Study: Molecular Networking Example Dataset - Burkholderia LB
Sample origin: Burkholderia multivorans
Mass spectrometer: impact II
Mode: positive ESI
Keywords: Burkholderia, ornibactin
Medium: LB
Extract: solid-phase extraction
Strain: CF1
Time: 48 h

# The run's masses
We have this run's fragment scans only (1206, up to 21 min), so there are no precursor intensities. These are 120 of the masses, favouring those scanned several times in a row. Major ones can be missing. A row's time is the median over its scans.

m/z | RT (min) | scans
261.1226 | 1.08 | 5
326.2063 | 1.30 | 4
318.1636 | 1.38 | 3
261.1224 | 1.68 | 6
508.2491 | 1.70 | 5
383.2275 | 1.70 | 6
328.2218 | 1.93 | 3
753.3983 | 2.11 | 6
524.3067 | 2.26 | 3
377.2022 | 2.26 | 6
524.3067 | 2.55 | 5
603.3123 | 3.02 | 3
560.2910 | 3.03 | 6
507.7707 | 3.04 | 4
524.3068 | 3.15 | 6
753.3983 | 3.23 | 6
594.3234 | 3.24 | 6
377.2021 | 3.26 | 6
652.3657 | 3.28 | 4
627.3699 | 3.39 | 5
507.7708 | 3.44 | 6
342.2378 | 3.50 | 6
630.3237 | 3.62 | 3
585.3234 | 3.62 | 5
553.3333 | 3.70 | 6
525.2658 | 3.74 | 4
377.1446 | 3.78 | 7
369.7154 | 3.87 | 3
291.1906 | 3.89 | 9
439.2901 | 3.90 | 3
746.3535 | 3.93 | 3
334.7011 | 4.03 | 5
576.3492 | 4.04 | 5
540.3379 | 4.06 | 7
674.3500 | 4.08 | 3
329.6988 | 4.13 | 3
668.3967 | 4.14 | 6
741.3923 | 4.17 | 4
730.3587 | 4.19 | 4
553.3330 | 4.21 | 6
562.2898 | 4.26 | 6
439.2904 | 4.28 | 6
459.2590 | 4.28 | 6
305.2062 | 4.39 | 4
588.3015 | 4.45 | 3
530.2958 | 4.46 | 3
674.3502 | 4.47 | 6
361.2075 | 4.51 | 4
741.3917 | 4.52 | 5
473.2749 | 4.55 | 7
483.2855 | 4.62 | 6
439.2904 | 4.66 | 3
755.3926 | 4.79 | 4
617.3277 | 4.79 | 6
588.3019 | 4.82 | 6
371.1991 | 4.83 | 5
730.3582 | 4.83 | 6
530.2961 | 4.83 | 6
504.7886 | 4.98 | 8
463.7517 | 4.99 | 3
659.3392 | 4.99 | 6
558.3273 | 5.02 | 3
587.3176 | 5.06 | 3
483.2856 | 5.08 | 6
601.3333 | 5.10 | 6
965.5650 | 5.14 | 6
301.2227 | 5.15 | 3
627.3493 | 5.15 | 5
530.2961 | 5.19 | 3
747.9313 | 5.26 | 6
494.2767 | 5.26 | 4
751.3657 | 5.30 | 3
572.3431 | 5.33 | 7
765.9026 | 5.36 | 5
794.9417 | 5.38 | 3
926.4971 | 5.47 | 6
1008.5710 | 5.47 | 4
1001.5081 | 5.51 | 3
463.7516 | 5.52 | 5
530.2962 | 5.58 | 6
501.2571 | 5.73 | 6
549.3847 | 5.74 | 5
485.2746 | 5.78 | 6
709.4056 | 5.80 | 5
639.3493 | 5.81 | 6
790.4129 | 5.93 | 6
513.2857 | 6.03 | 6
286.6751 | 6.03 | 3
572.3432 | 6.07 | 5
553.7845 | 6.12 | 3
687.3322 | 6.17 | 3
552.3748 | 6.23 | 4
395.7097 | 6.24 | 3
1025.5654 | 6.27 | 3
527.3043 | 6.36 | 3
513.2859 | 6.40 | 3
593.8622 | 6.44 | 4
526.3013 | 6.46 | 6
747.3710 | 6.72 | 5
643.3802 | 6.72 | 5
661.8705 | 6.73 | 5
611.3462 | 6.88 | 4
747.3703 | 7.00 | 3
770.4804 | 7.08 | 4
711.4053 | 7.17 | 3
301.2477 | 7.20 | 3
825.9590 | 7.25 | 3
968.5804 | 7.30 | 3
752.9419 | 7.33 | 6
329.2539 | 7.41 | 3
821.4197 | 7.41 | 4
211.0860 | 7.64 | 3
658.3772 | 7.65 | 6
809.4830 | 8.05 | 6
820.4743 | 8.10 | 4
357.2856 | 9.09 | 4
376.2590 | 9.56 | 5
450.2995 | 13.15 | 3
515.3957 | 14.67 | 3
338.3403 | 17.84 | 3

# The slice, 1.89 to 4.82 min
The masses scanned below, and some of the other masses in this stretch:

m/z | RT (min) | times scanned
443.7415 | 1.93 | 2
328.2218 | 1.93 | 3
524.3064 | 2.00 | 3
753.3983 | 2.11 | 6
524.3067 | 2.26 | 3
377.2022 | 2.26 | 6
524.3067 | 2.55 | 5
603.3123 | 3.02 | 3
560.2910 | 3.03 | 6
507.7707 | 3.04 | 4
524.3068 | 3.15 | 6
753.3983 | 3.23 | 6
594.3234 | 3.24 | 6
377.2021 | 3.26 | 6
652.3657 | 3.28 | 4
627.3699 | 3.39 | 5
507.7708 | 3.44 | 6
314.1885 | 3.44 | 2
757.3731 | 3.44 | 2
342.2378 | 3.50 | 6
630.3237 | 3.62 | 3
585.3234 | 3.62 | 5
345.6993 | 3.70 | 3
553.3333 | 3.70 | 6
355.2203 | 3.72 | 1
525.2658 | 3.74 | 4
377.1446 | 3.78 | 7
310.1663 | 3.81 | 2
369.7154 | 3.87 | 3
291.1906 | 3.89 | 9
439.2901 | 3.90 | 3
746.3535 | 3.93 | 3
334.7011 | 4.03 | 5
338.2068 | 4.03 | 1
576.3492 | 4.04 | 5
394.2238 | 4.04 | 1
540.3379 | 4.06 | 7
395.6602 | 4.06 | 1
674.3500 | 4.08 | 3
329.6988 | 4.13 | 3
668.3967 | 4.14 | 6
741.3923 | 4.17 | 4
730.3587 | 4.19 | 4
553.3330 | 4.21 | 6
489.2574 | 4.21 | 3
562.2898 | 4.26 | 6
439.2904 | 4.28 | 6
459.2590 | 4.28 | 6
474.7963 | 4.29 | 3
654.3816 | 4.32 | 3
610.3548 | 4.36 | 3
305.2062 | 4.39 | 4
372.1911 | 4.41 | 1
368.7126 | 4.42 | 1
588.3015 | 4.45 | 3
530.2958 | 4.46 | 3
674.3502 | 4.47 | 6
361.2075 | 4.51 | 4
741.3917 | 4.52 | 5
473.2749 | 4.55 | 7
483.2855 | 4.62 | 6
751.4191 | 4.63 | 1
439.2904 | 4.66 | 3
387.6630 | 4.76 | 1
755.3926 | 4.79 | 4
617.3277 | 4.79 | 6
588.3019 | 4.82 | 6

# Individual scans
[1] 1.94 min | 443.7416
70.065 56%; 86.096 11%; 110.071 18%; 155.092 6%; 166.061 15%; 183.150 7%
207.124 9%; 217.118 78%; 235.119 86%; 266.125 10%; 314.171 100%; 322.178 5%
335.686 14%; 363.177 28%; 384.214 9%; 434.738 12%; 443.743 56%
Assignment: By mass alone: 86.096 C5H12N+, 70.065 C4H8N+. Often a marker: 70.065 (proline immonium); isomers are possible.

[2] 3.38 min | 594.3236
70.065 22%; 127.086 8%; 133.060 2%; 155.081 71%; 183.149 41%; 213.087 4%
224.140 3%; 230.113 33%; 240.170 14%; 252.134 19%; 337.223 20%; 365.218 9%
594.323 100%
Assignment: Tentatively CCC(C)C(NC(=O)C1CCCN1C(=O)CNC(=O)C1CCCN1)C(=O)N1CCCC1C(=O)NC(CC(N)=O)C(=O)O or a related isomer (C27H43N7O8, [M+H]+). (p = 0.69).
Peaks: 70.065 = C4H8N+; 127.086 = C6H11N2O+; 155.081 = C7H11N2O2+; 183.149 = C10H19N2O+; 224.140 = C11H18N3O2+; 240.170 = C12H22N3O2+; 252.134 = C12H18N3O3+; 594.323 = precursor

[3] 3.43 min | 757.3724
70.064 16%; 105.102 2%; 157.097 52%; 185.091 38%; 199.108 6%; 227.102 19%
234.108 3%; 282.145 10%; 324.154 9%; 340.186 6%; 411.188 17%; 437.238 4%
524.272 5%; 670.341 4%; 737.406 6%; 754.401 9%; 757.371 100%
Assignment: Likely formula C32H52N8O13 ([M+H]+, ion C32H53N8O13+). (p = 0.76).
Peaks: 70.064 = C4H8N+; 157.097 = C7H13N2O2+; 185.091 = C8H13N2O3+; 199.108 = C9H15N2O3+; 670.341 = C29H48N7O11+; 757.371 = precursor

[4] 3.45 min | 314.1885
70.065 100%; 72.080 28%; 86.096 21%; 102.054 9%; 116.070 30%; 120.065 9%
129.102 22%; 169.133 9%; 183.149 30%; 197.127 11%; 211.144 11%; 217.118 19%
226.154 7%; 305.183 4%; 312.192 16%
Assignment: By mass alone: 120.065 C4H10NO3+, 116.070 C5H10NO2+, 102.054 C4H8NO2+, 86.096 C5H12N+, 72.080 C4H10N+, 70.065 C4H8N+. Often a marker: 86.096 (leucine or isoleucine immonium), 70.065 (proline immonium); isomers are possible. Ranked ion formulas (unconfirmed): C15H28N3O2S+ 0.12.

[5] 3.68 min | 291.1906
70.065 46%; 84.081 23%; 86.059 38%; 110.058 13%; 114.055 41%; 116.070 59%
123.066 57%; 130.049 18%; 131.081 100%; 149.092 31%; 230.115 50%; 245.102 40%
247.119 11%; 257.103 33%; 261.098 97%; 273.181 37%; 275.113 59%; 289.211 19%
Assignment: Likely formula C13H26N2O5 ([M+H]+, ion C13H27N2O5+). (p = 0.77). Class: Carboxylic acids and derivatives.
Peaks: 70.065 = C4H8N+; 84.081 = C5H10N+; 86.059 = C4H8NO+; 110.058 = C6H8NO+; 114.055 = C5H8NO2+; 116.070 = C5H10NO2+; 123.066 = C4H11O4+; 130.049 = C5H8NO3+; 131.081 = C5H11N2O2+; 149.092 = C5H13N2O3+; 273.181 = C13H25N2O4+

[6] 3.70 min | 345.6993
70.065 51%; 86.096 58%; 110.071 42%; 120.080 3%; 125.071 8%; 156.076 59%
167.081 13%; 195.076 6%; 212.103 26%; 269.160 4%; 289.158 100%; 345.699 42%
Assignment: By mass alone: 86.096 C5H12N+, 70.065 C4H8N+. Often a marker: 86.096 (leucine or isoleucine immonium), 70.065 (proline immonium); isomers are possible.

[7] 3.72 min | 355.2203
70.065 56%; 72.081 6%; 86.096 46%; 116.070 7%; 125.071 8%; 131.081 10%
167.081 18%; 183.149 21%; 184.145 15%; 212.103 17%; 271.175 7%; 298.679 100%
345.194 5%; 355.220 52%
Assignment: By mass alone: 116.070 C5H10NO2+, 86.096 C5H12N+, 72.081 C4H10N+, 70.065 C4H8N+. Often a marker: 86.096 (leucine or isoleucine immonium), 70.065 (proline immonium); isomers are possible.

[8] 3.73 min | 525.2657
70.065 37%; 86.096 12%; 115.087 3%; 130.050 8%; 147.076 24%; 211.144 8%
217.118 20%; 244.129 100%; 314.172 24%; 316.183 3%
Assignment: Likely formula C23H36N6O8 ([M+H]+, ion C23H37N6O8+). (p = 0.90). Class: Polypeptides.
Peaks: 70.065 = C4H8N+; 86.096 = C5H12N+; 130.050 = C5H8NO3+; 147.076 = C5H11N2O3+; 211.144 = C11H19N2O2+; 244.129 = C10H18N3O4+
Candidates for C23H36N6O8 [M+H]+, with the chance of each: CC(C)CC(NC(=O)CNC(=O)C1CCC(=O)N1)C(=O)N1CCCC1C(=O)NC(CCC(N)=O)C(=O)O (in silico) (0.09); CCC(C)C(NC(=O)CNC(=O)C1CCC(=O)N1)C(=O)N1CCCC1C(=O)NC(CCC(N)=O)C(=O)O (in silico) (0.04); not listed (0.87)

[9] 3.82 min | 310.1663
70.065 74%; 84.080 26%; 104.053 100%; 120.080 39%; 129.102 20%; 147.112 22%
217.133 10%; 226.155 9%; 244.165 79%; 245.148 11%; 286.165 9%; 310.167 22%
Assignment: By mass alone: 84.080 C5H10N+, 70.065 C4H8N+. Often a marker: 84.080 (lysine or pipecolate immonium), 70.065 (proline immonium); isomers are possible.

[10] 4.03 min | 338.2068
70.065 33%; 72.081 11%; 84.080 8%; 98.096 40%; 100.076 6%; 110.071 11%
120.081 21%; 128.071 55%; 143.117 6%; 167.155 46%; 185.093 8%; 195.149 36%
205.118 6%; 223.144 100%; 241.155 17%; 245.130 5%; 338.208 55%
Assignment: Best ion formula, uncertain: C17H28N3O4+. (p = 0.77).
Peaks: 70.065 = C4H8N+; 72.081 = C4H10N+; 84.080 = C5H10N+; 98.096 = C6H12N+; 100.076 = C5H10NO+; 110.071 = C5H8N3+; 120.081 = C8H10N+; 128.071 = C6H10NO2+; 143.117 = C7H15N2O+; 167.155 = C10H19N2+; 185.093 = C8H13N2O3+; 195.149 = C11H19N2O+; 205.118 = C8H17N2O4+; 223.144 = C12H19N2O2+; 241.155 = C12H21N2O3+; 245.130 = C14H17N2O2+; 338.208 = precursor

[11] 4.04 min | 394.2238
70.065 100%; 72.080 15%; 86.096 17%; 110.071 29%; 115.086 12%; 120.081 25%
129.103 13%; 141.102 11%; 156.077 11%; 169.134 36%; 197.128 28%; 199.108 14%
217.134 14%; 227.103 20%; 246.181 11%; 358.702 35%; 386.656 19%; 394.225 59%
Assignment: By mass alone: 120.081 C8H10N+, 115.086 C5H11N2O+, 86.096 C5H12N+, 72.080 C4H10N+, 70.065 C4H8N+. Often a marker: 120.081 (phenylalanine immonium), 86.096 (leucine or isoleucine immonium), 70.065 (proline immonium); isomers are possible.

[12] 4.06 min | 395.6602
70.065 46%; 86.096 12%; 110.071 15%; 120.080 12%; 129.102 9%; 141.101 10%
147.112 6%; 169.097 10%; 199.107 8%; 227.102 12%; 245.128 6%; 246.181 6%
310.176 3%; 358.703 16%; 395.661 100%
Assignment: By mass alone: 86.096 C5H12N+, 70.065 C4H8N+. Often a marker: 86.096 (leucine or isoleucine immonium), 70.065 (proline immonium); isomers are possible.

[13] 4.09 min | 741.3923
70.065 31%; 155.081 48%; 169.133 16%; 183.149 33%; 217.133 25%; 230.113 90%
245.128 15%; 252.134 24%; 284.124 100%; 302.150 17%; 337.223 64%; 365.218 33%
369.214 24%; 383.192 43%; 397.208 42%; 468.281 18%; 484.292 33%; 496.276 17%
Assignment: Tentatively CCC(C)C(NC(=O)C1CCCN1C(=O)CNC(=O)C1CCCN1C(=O)C(N)Cc1ccccc1)C(=O)N1CCCC1C(=O)NC(CC(N)=O)C(=O)O or a related isomer (C36H52N8O9, [M+H]+). (p = 0.50).
Peaks: 70.065 = C4H8N+; 155.081 = C7H11N2O2+; 169.133 = C9H17N2O+; 183.149 = C10H19N2O+; 217.133 = C13H17N2O+; 252.134 = C12H18N3O3+
Candidates for C36H52N8O9 [M+H]+, with the chance of each: CCC(C)C(NC(=O)C1CCCN1C(=O)CNC(=O)C1CCCN1C(=O)C(N)Cc1ccccc1)C(=O)N1CCCC1C(=O)NC(CC(N)=O)C(=O)O (0.18); not listed (0.82)

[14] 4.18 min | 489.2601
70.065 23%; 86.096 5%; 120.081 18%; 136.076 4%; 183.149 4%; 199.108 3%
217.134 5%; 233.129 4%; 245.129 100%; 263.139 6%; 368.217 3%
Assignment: By mass alone: 120.081 C8H10N+, 70.065 C4H8N+. Often a marker: 120.081 (phenylalanine immonium), 70.065 (proline immonium); isomers are possible.

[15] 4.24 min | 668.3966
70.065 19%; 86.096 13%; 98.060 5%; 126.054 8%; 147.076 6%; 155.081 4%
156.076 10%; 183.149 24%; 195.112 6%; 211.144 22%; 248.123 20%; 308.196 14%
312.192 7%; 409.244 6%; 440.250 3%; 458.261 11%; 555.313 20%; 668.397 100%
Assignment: Tentatively CCC(C)C(N)C(=O)N1CCCC1C(=O)N1CCCC1C(=O)NC(CC(C)C)C(=O)NC(C(=O)NC(CCC(N)=O)C(=O)O)C(C)O or a related isomer (C31H53N7O9, [M+H]+). (p = 0.52). Class: Polypeptides.
Peaks: 70.065 = C4H8N+; 86.096 = C5H12N+; 98.060 = C5H8NO+; 126.054 = C6H8NO2+; 147.076 = C5H11N2O3+; 155.081 = C7H11N2O2+; 156.076 = C6H10N3O2+; 183.149 = C10H19N2O+; 195.112 = C10H15N2O2+; 211.144 = C11H19N2O2+; 308.196 = C16H26N3O3+; 440.250 = C20H34N5O6+; 668.397 = precursor
Candidates for C31H53N7O9 [M+H]+, with the chance of each: CCC(C)C(N)C(=O)N1CCCC1C(=O)N1CCCC1C(=O)NC(CC(C)C)C(=O)NC(C(=O)NC(CCC(N)=O)C(=O)O)C(C)O (0.24); not listed (0.76)

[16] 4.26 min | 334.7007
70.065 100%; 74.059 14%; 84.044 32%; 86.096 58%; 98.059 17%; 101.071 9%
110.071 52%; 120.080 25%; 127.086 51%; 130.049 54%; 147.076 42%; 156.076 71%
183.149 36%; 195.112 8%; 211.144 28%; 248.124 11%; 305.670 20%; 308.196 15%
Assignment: By mass alone: 101.071 C4H9N2O+, 86.096 C5H12N+, 74.059 C3H8NO+, 70.065 C4H8N+. Often a marker: 86.096 (leucine or isoleucine immonium), 70.065 (proline immonium); isomers are possible.

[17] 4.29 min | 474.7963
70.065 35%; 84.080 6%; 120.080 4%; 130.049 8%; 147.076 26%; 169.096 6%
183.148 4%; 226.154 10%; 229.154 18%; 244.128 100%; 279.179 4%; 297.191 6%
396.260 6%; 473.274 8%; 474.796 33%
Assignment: By mass alone: 84.080 C5H10N+, 70.065 C4H8N+. Often a marker: 70.065 (proline immonium); isomers are possible.

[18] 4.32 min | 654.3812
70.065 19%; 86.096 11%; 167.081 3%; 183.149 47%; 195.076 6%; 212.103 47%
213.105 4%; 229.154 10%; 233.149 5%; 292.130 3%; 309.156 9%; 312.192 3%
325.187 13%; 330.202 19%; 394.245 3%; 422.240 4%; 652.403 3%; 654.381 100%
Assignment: Tentatively CCC(C)C(NC(=O)C(N)CC(N)=O)C(=O)N1CCCC1C(=O)N1CCCC1C(=O)NC(CC(C)C)C(=O)NC(C(=O)O)C(C)O or a related isomer (C30H51N7O9, [M+H]+). (p = 0.51).
Peaks: 70.065 = C4H8N+; 86.096 = C5H12N+; 167.081 = C8H11N2O2+; 183.149 = C10H19N2O+; 195.076 = C9H11N2O3+; 212.103 = C9H14N3O3+; 229.154 = C11H21N2O3+; 654.381 = precursor

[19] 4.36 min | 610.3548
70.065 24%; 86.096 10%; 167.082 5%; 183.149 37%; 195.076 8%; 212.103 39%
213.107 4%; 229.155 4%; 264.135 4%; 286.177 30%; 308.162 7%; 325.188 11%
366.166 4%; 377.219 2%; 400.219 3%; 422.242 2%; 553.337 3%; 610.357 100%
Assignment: Tentatively CCC(C)C(N)C(=O)N1CCCC1C(=O)NC(CC(N)=O)C(=O)N1CCCC1C(=O)NC(C(=O)NCC(=O)O)C(C)CC or a related isomer (C28H47N7O8, [M+H]+). (p = 0.51).
Peaks: 70.065 = C4H8N+; 86.096 = C5H12N+; 167.082 = C8H11N2O2+; 183.149 = C10H19N2O+; 195.076 = C9H11N2O3+; 212.103 = C9H14N3O3+; 229.155 = C11H21N2O3+; 366.166 = C17H24N3O6+; 553.337 = C26H45N6O7+; 610.357 = precursor

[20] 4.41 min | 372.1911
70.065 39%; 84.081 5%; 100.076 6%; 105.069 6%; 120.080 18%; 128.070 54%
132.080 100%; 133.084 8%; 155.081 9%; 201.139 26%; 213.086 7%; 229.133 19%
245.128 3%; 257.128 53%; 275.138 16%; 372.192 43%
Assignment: Likely formula C20H25N3O4 ([M+H]+, ion C20H26N3O4+). (p = 0.73). Class: Carboxylic acids and derivatives.
Peaks: 70.065 = C4H8N+; 84.081 = C5H10N+; 100.076 = C5H10NO+; 105.069 = C8H9+; 120.080 = C8H10N+; 128.070 = C6H10NO2+; 132.080 = C9H10N+; 155.081 = C7H11N2O2+; 201.139 = C13H17N2+; 213.086 = C9H13N2O4+; 229.133 = C14H17N2O+; 257.128 = C15H17N2O2+; 275.138 = C15H19N2O3+; 372.192 = precursor

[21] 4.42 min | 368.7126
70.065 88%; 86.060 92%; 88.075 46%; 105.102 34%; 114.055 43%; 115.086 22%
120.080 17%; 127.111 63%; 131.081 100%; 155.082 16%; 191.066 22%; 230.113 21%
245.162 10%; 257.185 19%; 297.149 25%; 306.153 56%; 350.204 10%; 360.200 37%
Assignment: By mass alone: 115.086 C5H11N2O+, 105.102 C4H13N2O+, 88.075 C4H10NO+, 86.060 C4H8NO+, 70.065 C4H8N+. Often a marker: 70.065 (proline immonium); isomers are possible.

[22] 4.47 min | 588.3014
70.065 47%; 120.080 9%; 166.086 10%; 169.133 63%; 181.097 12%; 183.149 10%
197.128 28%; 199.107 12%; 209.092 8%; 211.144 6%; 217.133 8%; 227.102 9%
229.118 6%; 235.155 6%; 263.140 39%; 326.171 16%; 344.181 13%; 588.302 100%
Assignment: Tentatively CC(C)C(NC(=O)C1CCCN1)C(=O)NC(CCC(=O)O)C(=O)N1CCCC1C(=O)NC(Cc1ccccc1)C(=O)O or a related isomer (C29H41N5O8, [M+H]+). (p = 0.51).
Peaks: 70.065 = C4H8N+; 120.080 = C8H10N+; 166.086 = C9H12NO2+; 169.133 = C9H17N2O+; 181.097 = C9H13N2O2+; 183.149 = C10H19N2O+; 197.128 = C10H17N2O2+; 199.107 = C9H15N2O3+; 209.092 = C10H13N2O3+; 211.144 = C11H19N2O2+; 217.133 = C13H17N2O+; 227.102 = C10H15N2O4+; 229.118 = C10H17N2O4+; 588.302 = precursor

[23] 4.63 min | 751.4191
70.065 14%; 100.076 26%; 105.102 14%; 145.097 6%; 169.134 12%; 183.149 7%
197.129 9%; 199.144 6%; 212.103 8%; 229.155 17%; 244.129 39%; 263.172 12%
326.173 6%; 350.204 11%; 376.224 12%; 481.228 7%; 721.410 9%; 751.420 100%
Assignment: Neutral losses: CH2O to 721.410. By mass alone: 105.102 C4H13N2O+, 70.065 C4H8N+. Often a marker: 70.065 (proline immonium); isomers are possible.

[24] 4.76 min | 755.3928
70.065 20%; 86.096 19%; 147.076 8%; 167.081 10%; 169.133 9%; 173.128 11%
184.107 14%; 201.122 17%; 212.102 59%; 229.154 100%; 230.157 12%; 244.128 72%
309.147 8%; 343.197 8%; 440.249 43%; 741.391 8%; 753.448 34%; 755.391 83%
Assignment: Likely formula C33H54N8O12 ([M+H]+, ion C33H55N8O12+). This scan alone may not settle the call. (p = 0.89).
Peaks: 70.065 = C4H8N+; 86.096 = C5H12N+; 147.076 = C5H11N2O3+; 167.081 = C8H11N2O2+; 169.133 = C9H17N2O+; 173.128 = C8H17N2O2+; 184.107 = C8H14N3O2+; 201.122 = C9H17N2O3+; 212.102 = C9H14N3O3+; 229.154 = C11H21N2O3+; 755.391 = precursor

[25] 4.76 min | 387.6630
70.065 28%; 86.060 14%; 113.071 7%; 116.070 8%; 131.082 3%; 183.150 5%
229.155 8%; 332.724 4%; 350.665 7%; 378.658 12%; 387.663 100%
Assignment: By mass alone: 116.070 C5H10NO2+, 113.071 C5H9N2O+, 86.060 C4H8NO+, 70.065 C4H8N+. Often a marker: 70.065 (proline immonium); isomers are possible.

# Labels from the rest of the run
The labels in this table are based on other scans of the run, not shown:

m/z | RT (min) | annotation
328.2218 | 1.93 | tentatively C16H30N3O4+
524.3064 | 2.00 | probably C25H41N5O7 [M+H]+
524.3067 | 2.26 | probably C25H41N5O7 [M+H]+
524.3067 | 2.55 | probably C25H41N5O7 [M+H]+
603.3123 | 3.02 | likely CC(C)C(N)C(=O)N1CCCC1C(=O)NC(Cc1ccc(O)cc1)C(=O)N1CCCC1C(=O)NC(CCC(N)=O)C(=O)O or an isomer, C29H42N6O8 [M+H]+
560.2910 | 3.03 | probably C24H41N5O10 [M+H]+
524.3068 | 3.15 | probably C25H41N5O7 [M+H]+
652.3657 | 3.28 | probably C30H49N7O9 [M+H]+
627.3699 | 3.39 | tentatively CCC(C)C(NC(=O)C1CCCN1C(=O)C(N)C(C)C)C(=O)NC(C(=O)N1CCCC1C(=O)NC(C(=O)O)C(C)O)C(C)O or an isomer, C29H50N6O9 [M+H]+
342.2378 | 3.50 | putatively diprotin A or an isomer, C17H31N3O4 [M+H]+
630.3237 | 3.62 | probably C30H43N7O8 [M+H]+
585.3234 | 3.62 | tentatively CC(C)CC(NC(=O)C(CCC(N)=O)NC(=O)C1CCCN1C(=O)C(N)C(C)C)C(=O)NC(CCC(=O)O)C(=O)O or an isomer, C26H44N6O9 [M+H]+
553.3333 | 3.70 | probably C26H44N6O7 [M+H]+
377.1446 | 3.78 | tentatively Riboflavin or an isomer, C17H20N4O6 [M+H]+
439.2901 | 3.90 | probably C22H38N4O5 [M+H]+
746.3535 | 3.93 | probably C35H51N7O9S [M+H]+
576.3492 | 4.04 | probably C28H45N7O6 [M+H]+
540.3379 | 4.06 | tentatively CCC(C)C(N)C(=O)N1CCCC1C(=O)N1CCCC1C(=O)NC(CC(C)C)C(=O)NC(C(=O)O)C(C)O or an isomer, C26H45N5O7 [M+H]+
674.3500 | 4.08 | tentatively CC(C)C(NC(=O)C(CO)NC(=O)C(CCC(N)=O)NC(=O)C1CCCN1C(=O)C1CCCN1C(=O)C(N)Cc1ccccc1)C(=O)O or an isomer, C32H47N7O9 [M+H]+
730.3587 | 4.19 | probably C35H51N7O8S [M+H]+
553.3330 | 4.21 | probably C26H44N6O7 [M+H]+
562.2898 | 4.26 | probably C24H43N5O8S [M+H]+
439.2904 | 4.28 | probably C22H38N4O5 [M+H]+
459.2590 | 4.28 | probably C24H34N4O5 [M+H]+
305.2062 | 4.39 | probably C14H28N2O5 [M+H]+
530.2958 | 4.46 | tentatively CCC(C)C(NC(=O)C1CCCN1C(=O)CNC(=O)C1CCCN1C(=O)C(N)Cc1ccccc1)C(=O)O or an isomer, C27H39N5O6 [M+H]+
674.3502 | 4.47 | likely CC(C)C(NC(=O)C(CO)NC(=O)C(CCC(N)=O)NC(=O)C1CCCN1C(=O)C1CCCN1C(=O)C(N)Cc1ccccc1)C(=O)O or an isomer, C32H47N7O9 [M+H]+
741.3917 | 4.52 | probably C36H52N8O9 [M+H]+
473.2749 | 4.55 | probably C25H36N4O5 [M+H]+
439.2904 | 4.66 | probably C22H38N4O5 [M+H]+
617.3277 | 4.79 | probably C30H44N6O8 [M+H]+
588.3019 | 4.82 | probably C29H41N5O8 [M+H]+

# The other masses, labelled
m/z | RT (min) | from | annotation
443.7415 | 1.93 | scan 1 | unassigned
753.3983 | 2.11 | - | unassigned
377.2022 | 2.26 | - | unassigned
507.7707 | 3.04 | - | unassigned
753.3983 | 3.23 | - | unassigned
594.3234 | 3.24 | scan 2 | tentatively CCC(C)C(NC(=O)C1CCCN1C(=O)CNC(=O)C1CCCN1)C(=O)N1CCCC1C(=O)NC(CC(N)=O)C(=O)O or an isomer, C27H43N7O8 [M+H]+
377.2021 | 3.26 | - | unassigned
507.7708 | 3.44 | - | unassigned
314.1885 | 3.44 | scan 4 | unassigned
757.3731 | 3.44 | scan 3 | probably C32H52N8O13 [M+H]+
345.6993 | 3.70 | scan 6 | unassigned
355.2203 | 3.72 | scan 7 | unassigned
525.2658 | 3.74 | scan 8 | probably C23H36N6O8 [M+H]+
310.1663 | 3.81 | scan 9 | unassigned
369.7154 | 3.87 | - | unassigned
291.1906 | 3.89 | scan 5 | probably C13H26N2O5 [M+H]+
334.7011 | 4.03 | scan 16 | unassigned
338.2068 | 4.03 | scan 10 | tentatively C17H28N3O4+
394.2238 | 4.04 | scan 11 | unassigned
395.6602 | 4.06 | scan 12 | unassigned
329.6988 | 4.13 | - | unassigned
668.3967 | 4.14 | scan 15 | tentatively CCC(C)C(N)C(=O)N1CCCC1C(=O)N1CCCC1C(=O)NC(CC(C)C)C(=O)NC(C(=O)NC(CCC(N)=O)C(=O)O)C(C)O or an isomer, C31H53N7O9 [M+H]+
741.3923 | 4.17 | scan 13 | tentatively CCC(C)C(NC(=O)C1CCCN1C(=O)CNC(=O)C1CCCN1C(=O)C(N)Cc1ccccc1)C(=O)N1CCCC1C(=O)NC(CC(N)=O)C(=O)O or an isomer, C36H52N8O9 [M+H]+
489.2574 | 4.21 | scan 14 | unassigned
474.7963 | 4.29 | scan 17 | unassigned
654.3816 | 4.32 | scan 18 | tentatively CCC(C)C(NC(=O)C(N)CC(N)=O)C(=O)N1CCCC1C(=O)N1CCCC1C(=O)NC(CC(C)C)C(=O)NC(C(=O)O)C(C)O or an isomer, C30H51N7O9 [M+H]+
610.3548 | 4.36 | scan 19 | tentatively CCC(C)C(N)C(=O)N1CCCC1C(=O)NC(CC(N)=O)C(=O)N1CCCC1C(=O)NC(C(=O)NCC(=O)O)C(C)CC or an isomer, C28H47N7O8 [M+H]+
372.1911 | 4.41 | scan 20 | probably C20H25N3O4 [M+H]+
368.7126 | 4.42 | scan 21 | unassigned
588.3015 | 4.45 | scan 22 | tentatively CC(C)C(NC(=O)C1CCCN1)C(=O)NC(CCC(=O)O)C(=O)N1CCCC1C(=O)NC(Cc1ccccc1)C(=O)O or an isomer, C29H41N5O8 [M+H]+
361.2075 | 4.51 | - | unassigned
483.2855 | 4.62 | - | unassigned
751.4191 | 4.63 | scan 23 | unassigned
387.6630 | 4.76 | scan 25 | unassigned
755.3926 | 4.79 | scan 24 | probably C33H54N8O12 [M+H]+